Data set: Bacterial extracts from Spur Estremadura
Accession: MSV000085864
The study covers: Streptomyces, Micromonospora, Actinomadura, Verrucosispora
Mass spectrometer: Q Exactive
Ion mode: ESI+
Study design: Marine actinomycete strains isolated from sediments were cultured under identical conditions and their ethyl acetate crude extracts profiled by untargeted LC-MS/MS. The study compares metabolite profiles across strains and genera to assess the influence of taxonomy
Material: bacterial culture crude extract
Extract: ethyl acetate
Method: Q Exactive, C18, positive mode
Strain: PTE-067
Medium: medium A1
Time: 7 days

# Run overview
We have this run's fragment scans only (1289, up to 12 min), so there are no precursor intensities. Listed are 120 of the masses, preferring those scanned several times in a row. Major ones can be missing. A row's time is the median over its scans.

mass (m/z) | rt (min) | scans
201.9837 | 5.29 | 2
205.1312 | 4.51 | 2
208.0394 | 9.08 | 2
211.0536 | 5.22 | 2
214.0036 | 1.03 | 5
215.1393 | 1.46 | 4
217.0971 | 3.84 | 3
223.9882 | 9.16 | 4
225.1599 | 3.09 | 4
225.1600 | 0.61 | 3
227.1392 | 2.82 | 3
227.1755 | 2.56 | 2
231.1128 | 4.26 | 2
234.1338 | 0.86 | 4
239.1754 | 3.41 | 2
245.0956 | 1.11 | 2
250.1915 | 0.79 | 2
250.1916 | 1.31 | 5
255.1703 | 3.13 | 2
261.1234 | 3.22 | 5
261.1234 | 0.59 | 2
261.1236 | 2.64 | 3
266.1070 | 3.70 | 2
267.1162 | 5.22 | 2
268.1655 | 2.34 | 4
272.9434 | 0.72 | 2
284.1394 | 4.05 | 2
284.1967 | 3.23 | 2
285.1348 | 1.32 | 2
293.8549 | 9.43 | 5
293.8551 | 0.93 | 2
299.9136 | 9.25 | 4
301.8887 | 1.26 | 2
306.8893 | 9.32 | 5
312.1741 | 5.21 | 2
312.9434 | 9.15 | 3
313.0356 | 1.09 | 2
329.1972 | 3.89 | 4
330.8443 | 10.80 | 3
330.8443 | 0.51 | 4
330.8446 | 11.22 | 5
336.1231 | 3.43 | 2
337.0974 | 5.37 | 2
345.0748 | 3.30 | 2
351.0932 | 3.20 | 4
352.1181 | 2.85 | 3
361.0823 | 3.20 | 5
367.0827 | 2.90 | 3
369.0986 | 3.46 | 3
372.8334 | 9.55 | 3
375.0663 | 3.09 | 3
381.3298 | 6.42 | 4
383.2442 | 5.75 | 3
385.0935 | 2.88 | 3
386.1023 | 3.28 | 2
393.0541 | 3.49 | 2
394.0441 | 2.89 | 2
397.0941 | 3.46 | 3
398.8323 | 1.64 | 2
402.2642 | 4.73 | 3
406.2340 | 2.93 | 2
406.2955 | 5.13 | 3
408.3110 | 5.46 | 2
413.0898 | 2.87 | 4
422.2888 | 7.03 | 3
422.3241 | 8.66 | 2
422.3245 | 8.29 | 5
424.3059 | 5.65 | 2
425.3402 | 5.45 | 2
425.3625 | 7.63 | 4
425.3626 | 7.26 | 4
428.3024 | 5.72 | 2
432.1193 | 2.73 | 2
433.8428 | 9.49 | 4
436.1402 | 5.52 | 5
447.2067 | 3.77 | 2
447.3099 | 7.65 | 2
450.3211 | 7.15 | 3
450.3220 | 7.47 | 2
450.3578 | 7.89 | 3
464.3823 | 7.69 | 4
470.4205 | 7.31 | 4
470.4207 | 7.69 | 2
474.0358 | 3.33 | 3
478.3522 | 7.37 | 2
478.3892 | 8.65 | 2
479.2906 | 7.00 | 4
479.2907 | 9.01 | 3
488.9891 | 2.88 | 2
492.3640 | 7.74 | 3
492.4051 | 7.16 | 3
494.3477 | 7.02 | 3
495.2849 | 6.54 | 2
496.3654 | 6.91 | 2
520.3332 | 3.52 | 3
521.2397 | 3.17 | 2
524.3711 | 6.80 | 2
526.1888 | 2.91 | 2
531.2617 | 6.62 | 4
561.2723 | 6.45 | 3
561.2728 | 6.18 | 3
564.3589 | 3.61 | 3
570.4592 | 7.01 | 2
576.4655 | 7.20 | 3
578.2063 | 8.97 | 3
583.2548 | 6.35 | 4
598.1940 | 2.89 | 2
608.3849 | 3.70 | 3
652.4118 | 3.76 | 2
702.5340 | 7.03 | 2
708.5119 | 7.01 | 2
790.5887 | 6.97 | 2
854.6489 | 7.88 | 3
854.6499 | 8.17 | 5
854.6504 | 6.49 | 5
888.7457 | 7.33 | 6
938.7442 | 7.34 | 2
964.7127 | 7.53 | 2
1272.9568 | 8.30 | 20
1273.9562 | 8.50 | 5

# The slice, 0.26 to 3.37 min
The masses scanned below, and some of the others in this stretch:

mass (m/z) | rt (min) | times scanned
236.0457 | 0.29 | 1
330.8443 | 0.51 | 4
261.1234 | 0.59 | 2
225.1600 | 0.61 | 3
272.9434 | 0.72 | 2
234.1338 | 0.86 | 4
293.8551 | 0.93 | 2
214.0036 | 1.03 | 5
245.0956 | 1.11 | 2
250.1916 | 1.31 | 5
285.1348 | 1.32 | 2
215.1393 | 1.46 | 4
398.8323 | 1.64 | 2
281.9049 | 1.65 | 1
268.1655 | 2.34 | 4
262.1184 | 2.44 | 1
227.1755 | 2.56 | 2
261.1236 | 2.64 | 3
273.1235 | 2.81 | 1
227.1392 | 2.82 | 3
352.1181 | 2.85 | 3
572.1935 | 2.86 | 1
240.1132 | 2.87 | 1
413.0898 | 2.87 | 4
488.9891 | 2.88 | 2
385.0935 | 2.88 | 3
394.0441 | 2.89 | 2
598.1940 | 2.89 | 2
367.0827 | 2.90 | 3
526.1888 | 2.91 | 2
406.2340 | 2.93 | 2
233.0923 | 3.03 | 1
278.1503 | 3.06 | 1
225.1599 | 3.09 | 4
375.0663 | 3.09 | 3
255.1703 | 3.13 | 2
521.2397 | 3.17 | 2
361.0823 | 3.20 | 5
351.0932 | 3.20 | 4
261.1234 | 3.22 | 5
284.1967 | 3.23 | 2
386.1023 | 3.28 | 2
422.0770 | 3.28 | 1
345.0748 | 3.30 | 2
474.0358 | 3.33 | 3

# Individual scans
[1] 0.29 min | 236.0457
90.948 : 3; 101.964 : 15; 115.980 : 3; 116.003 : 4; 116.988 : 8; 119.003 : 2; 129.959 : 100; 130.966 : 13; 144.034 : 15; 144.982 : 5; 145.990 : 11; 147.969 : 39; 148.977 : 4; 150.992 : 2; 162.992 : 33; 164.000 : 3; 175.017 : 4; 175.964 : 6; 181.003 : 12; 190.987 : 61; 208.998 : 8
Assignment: Reads as inorganic or metal-containing ion.

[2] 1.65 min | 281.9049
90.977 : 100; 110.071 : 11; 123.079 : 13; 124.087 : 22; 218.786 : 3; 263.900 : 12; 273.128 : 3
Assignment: Reads as inorganic or metal-containing ion. This scan alone may not settle the call.

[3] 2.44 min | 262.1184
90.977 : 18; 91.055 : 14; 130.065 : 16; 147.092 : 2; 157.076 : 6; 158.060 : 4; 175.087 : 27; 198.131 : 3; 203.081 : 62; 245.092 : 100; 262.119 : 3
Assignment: Composition C13H16N3O3+; not identified further.
Peak assignments:
- 262.119 = C13H16N3O3+ precursor
- 245.092 = C13H13N2O3+
- 203.081 = C11H11N2O2+
- 175.087 = C10H11N2O+
- 158.060 = C10H8NO+
- 157.076 = C10H9N2+
- 130.065 = C9H8N+
- 91.055 = C7H7+

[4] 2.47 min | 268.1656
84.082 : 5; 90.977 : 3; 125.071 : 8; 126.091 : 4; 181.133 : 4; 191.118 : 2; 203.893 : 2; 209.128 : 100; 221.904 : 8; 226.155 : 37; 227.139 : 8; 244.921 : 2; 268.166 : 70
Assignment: Likely formula C13H21N3O3 ([M+H]+, ion C13H22N3O3+).
Chance of each structure for C13H21N3O3 [M+H]+:
- CC(=O)NCCCCC1NC(=O)C2CCCN2C1=O (in silico) (21%)
- other (79%)
Peak assignments:
- 268.166 = C13H22N3O3+ precursor
- 227.139 = C11H19N2O3+
- 226.155 = C11H20N3O2+
- 209.128 = C11H17N2O2+
- 126.091 = C7H12NO+
- 125.071 = C6H9N2O+
- 84.082 = C5H10N+

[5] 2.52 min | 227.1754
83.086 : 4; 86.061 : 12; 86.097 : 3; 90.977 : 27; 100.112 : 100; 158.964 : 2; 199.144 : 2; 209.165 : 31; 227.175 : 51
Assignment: Composition C12H23N2O2+; not identified further.
Peak assignments:
- 227.175 = C12H23N2O2+ precursor
- 209.165 = C12H21N2O+
- 100.112 = C6H14N+
- 86.061 = C4H8NO+
- 83.086 = C6H11+

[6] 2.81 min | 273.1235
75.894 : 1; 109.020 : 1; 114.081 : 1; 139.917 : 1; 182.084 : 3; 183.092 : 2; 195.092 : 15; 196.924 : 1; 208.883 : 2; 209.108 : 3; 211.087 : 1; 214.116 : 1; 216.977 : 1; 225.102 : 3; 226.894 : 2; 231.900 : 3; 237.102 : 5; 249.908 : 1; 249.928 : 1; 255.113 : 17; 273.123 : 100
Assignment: Likely formula C15H16N2O3 ([M+H]+, ion C15H17N2O3+).
Chance of each structure for C15H16N2O3 [M+H]+:
- OCC(O)C(O)Cc1nccc2c1[nH]c1ccccc12 (in silico) (19%)
- 4-(9H-Pyrido[3,4-b]indol-1-yl)-1,2,4-butanetriol, OCC(O)CC(O)c1nccc2c1[nH]c1ccccc12 (4%)
- other (77%)
Peak assignments:
- 273.123 = C15H17N2O3+ precursor
- 255.113 = C15H15N2O2+
- 237.102 = C15H13N2O+
- 225.102 = C14H13N2O+
- 211.087 = C13H11N2O+
- 209.108 = C14H13N2+
- 195.092 = C13H11N2+
- 183.092 = C12H11N2+
- 182.084 = C12H10N2+•

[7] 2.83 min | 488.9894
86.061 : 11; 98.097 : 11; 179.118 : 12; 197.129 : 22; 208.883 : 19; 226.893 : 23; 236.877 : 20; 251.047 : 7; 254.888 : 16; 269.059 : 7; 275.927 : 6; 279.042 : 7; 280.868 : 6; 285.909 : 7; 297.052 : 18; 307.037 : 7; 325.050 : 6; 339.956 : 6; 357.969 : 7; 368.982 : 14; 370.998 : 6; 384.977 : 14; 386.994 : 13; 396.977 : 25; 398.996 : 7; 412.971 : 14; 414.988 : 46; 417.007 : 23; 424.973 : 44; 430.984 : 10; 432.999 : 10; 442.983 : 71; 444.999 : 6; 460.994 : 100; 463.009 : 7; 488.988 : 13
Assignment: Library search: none. No confident formula. Neutral losses: CO to 460.994, CH2O2 to 442.983, CH2O2 + H2O to 424.973, C2H2O3 to 414.988. Low-mass fragments fit 98.097 C6H12N+, 86.061 C4H8NO+.

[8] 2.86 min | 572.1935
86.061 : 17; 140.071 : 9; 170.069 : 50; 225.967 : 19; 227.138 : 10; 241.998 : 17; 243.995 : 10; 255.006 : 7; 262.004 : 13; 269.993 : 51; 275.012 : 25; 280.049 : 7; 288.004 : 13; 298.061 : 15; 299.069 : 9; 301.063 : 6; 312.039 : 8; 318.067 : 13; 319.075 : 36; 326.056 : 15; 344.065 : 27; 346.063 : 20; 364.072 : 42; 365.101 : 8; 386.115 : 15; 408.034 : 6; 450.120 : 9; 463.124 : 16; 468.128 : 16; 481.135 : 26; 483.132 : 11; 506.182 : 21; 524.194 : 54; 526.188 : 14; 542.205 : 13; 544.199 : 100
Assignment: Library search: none. No confident formula. Neutral losses: CO to 544.199, CH2O2 to 526.188. Low-mass fragments fit 140.071 C7H10NO2+, 86.061 C4H8NO+.

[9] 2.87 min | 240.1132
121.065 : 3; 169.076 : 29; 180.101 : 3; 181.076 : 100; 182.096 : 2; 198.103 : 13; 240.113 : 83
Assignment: Likely formula C14H13N3O ([M+H]+, ion C14H14N3O+).
Chance of each structure for C14H13N3O [M+H]+:
- CC(=O)NCc1nccc2c1[nH]c1ccccc12 (in silico) (10%)
- N-(4-quinoxalin-6-ylbut-3-ynyl)acetamide, CC(=O)NCCC#Cc1ccc2nccnc2c1 (5%)
- N-(4-quinoxalin-2-ylbut-3-ynyl)acetamide, CC(=O)NCCC#Cc1cnc2ccccc2n1 (4%)
- other (81%)
Peak assignments:
- 240.113 = C14H14N3O+ precursor
- 198.103 = C12H12N3+
- 181.076 = C12H9N2+
- 169.076 = C11H9N2+

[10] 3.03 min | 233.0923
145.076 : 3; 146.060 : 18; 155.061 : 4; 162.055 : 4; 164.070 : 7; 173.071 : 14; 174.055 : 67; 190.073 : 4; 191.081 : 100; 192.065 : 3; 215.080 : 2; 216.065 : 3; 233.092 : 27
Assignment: Composition C12H13N2O3+; not identified further. May be an in-source fragment.
Peak assignments:
- 233.092 = C12H13N2O3+ precursor
- 191.081 = C10H11N2O2+
- 174.055 = C10H8NO2+
- 173.071 = C10H9N2O+
- 164.070 = C9H10NO2+
- 162.055 = C9H8NO2+
- 146.060 = C9H8NO+

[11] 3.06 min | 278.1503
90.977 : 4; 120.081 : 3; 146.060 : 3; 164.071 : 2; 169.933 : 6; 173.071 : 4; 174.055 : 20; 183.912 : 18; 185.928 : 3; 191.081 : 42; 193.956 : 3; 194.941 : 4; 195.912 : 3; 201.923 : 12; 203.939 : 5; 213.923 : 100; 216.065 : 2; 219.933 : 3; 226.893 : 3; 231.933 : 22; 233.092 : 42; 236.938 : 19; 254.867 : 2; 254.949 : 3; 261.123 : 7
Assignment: Composition C14H20N3O3+; not identified further. Another ion of the same compound would help confirm this. Some main peaks are unassigned, so the spectrum may be mixed.

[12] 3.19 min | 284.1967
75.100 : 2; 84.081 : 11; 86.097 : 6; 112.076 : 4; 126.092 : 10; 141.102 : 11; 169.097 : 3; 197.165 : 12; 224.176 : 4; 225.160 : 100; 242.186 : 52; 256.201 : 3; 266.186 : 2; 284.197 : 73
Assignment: Likely formula C14H25N3O3 ([M+H]+, ion C14H26N3O3+).
Chance of each structure for C14H25N3O3 [M+H]+:
- CC(=O)NCCCCC1NC(=O)C(CC(C)C)NC1=O (in silico) (13%)
- other (87%)
Peak assignments:
- 284.197 = C14H26N3O3+ precursor
- 242.186 = C12H24N3O2+
- 225.160 = C12H21N2O2+
- 197.165 = C11H21N2O+
- 141.102 = C7H13N2O+
- 126.092 = C7H12NO+
- 112.076 = C6H10NO+
- 86.097 = C5H12N+
- 84.081 = C5H10N+

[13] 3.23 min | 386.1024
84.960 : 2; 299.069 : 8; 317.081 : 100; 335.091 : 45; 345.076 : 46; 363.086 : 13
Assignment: Tentative composition C23H16NO5+. Another ion of the same compound would help confirm this.
Peak assignments:
- 345.076 = C21H13O5+
- 317.081 = C20H13O4+
- 299.069 = C20H11O3+

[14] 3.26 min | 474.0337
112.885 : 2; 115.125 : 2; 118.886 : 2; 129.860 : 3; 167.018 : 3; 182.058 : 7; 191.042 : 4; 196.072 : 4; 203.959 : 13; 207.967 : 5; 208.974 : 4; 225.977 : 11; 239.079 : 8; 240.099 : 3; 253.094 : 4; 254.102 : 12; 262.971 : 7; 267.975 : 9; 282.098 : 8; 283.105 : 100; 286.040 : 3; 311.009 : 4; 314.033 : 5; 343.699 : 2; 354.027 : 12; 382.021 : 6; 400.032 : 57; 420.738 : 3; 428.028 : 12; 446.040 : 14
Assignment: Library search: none. No confident formula. Neutral losses: CH2O2 to 428.028, C2H2O3 to 400.032.

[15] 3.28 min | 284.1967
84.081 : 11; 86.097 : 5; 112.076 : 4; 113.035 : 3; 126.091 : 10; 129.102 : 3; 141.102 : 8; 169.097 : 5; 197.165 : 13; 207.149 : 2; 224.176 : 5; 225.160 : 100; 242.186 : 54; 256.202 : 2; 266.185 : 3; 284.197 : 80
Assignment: Likely formula C14H25N3O3 ([M+H]+, ion C14H26N3O3+).
Chance of each structure for C14H25N3O3 [M+H]+:
- CC(=O)NCCCCC1NC(=O)C(CC(C)C)NC1=O (in silico) (13%)
- other (87%)
Peak assignments:
- 284.197 = C14H26N3O3+ precursor
- 242.186 = C12H24N3O2+
- 225.160 = C12H21N2O2+
- 224.176 = C12H22N3O+
- 197.165 = C11H21N2O+
- 169.097 = C8H13N2O2+
- 141.102 = C7H13N2O+
- 126.091 = C7H12NO+
- 86.097 = C5H12N+
- 84.081 = C5H10N+

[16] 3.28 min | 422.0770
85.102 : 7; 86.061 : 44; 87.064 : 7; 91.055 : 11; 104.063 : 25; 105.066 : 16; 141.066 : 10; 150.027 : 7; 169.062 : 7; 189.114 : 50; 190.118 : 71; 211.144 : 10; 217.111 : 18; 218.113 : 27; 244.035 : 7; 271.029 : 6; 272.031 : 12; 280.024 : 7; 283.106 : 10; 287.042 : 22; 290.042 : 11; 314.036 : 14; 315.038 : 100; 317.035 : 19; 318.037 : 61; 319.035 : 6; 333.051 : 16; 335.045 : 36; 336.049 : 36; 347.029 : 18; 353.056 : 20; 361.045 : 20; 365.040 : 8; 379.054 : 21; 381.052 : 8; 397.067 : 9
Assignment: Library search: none. No confident formula. Low-mass fragments fit 141.066 C6H9N2O2+, 105.066 C3H9N2O2+, 91.055 C7H7+, 86.061 C4H8NO+, 85.102 C6H13+.

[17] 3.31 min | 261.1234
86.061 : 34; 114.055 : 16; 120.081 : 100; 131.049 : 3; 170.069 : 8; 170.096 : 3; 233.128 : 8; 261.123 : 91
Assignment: Tentative: cyclo(Phe-4-Hyp) (C14H16N2O3, [M+H]+), C1(Cc2ccccc2)NC(=O)C2CC(O)CN2C1=O, or a close isomer. The spectrum does not separate it from cyclo(-L-Phe-D-6-Hyp) (O=C1C(Cc2ccccc2)NC(=O)C2(O)CCCN12).
Peak assignments:
- 261.123 = C14H17N2O3+ precursor
- 233.128 = C13H17N2O2+
- 131.049 = C9H7O+
- 120.081 = C8H10N+
- 114.055 = C5H8NO2+

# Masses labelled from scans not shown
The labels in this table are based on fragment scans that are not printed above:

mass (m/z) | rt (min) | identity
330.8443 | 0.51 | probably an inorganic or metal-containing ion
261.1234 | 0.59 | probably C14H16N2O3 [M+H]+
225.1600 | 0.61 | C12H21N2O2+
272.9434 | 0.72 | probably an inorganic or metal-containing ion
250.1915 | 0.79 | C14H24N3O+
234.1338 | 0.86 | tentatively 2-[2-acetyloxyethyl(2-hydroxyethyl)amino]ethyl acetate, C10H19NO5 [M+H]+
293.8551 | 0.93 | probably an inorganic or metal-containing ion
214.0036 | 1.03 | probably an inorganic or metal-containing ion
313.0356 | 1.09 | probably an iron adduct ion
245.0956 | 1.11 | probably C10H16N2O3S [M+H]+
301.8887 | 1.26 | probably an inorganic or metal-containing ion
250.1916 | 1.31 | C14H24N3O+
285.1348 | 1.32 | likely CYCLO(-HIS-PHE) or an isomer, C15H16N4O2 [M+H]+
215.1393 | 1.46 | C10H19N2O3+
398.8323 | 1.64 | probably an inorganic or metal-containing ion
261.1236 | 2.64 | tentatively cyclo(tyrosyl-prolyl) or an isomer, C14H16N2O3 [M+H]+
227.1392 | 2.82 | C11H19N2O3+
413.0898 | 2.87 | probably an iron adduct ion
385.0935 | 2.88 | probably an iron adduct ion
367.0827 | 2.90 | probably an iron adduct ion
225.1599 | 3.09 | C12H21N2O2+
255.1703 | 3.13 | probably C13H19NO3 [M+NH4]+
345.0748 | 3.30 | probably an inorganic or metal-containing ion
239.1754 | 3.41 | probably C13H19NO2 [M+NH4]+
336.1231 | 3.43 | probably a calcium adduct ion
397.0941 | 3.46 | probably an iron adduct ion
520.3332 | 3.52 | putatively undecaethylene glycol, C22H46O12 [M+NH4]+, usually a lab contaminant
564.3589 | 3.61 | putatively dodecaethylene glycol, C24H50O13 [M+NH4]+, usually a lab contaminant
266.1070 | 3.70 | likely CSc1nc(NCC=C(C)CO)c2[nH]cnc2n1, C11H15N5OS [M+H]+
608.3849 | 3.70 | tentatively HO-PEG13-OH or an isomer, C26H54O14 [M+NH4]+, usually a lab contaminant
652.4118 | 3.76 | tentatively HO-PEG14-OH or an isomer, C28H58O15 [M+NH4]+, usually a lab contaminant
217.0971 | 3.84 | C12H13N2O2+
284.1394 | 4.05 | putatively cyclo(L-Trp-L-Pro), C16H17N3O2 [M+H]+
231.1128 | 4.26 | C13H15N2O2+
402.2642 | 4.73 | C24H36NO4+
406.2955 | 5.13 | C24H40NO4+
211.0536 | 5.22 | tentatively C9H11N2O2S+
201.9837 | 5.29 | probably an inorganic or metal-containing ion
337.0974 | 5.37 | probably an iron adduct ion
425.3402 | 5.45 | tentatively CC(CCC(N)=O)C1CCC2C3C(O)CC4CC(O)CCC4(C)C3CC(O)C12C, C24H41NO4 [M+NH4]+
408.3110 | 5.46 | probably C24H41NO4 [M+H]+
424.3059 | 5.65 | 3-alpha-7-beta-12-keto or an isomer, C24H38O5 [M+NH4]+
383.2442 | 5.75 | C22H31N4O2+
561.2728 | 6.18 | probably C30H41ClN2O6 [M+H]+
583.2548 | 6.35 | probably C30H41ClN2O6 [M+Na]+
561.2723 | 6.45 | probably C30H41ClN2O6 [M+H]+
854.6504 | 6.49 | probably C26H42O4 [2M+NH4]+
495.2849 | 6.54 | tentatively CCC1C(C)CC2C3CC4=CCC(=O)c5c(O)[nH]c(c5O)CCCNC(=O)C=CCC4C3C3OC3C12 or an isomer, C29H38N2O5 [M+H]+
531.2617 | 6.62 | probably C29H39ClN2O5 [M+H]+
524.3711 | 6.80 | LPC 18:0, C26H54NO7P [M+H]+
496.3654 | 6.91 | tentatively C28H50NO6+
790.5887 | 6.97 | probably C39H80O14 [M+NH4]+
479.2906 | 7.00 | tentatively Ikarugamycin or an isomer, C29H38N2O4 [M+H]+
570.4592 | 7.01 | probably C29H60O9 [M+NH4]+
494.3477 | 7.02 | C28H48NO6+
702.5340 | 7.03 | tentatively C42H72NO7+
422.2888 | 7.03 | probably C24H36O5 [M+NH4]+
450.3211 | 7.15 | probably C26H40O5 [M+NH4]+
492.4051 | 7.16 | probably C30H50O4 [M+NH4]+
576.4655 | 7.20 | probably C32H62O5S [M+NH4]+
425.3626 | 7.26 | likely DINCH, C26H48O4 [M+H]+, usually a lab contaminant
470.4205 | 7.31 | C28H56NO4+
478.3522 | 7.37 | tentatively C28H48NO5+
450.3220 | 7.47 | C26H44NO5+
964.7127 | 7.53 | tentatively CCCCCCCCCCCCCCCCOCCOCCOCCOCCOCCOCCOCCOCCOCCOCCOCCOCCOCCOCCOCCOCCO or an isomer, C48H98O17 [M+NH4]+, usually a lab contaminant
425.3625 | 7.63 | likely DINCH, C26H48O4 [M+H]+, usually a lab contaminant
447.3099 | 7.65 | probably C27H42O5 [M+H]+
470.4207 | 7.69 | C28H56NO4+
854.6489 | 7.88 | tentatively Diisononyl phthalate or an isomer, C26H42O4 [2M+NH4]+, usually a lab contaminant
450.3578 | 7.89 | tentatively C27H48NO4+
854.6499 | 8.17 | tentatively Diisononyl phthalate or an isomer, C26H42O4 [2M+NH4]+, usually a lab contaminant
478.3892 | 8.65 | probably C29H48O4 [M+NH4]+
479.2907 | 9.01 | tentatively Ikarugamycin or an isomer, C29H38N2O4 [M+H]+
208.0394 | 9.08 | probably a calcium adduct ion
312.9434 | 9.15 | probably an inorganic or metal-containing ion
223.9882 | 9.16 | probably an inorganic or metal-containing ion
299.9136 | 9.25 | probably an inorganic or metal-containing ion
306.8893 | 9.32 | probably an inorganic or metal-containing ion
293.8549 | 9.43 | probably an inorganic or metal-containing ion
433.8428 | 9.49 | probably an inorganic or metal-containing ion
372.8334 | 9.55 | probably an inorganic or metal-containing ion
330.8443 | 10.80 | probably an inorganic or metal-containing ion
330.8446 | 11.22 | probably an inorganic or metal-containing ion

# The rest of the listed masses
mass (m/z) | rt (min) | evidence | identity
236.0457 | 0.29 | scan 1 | probably an inorganic or metal-containing ion
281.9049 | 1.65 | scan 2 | probably an inorganic or metal-containing ion
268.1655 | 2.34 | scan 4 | probably C13H21N3O3 [M+H]+
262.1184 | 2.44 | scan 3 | C13H16N3O3+
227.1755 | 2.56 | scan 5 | C12H23N2O2+
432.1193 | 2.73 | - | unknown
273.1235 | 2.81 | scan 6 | probably C15H16N2O3 [M+H]+
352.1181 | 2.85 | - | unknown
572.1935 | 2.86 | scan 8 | unknown
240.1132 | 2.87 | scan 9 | probably C14H13N3O [M+H]+
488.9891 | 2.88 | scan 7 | unknown
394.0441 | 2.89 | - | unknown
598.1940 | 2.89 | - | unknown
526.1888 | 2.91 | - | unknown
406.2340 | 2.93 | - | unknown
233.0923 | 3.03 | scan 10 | C12H13N2O3+
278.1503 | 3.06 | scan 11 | probably C14H20N3O3+ (the spectrum may be mixed)
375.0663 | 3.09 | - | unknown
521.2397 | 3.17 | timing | probably [2M+H]+ of the molecule that gives 261.1234 (tentatively cyclo(Phe-4-Hyp) or an isomer)
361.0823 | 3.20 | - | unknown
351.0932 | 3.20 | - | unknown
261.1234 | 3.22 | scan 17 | tentatively cyclo(Phe-4-Hyp) or an isomer, C14H16N2O3 [M+H]+
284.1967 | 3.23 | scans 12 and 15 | probably C14H25N3O3 [M+H]+
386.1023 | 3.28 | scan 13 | tentatively C23H16NO5+
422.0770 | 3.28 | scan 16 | unknown
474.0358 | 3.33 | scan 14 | unknown
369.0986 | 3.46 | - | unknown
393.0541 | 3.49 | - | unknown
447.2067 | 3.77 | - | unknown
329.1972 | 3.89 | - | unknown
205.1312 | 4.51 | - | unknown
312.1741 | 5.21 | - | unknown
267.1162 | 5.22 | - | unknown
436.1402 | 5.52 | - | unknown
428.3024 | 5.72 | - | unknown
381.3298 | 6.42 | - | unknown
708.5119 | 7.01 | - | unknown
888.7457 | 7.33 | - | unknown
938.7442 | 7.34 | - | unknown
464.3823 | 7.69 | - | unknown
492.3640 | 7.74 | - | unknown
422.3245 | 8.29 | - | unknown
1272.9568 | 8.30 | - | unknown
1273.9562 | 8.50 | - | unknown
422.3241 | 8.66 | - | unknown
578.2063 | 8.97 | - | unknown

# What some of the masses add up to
- At 3.22 min, 2 masses probably come from one molecule, tentatively cyclo(Phe-4-Hyp) or an isomer (C14H16N2O3): 261.1234 [M+H]+ and 521.2397 [2M+H]+.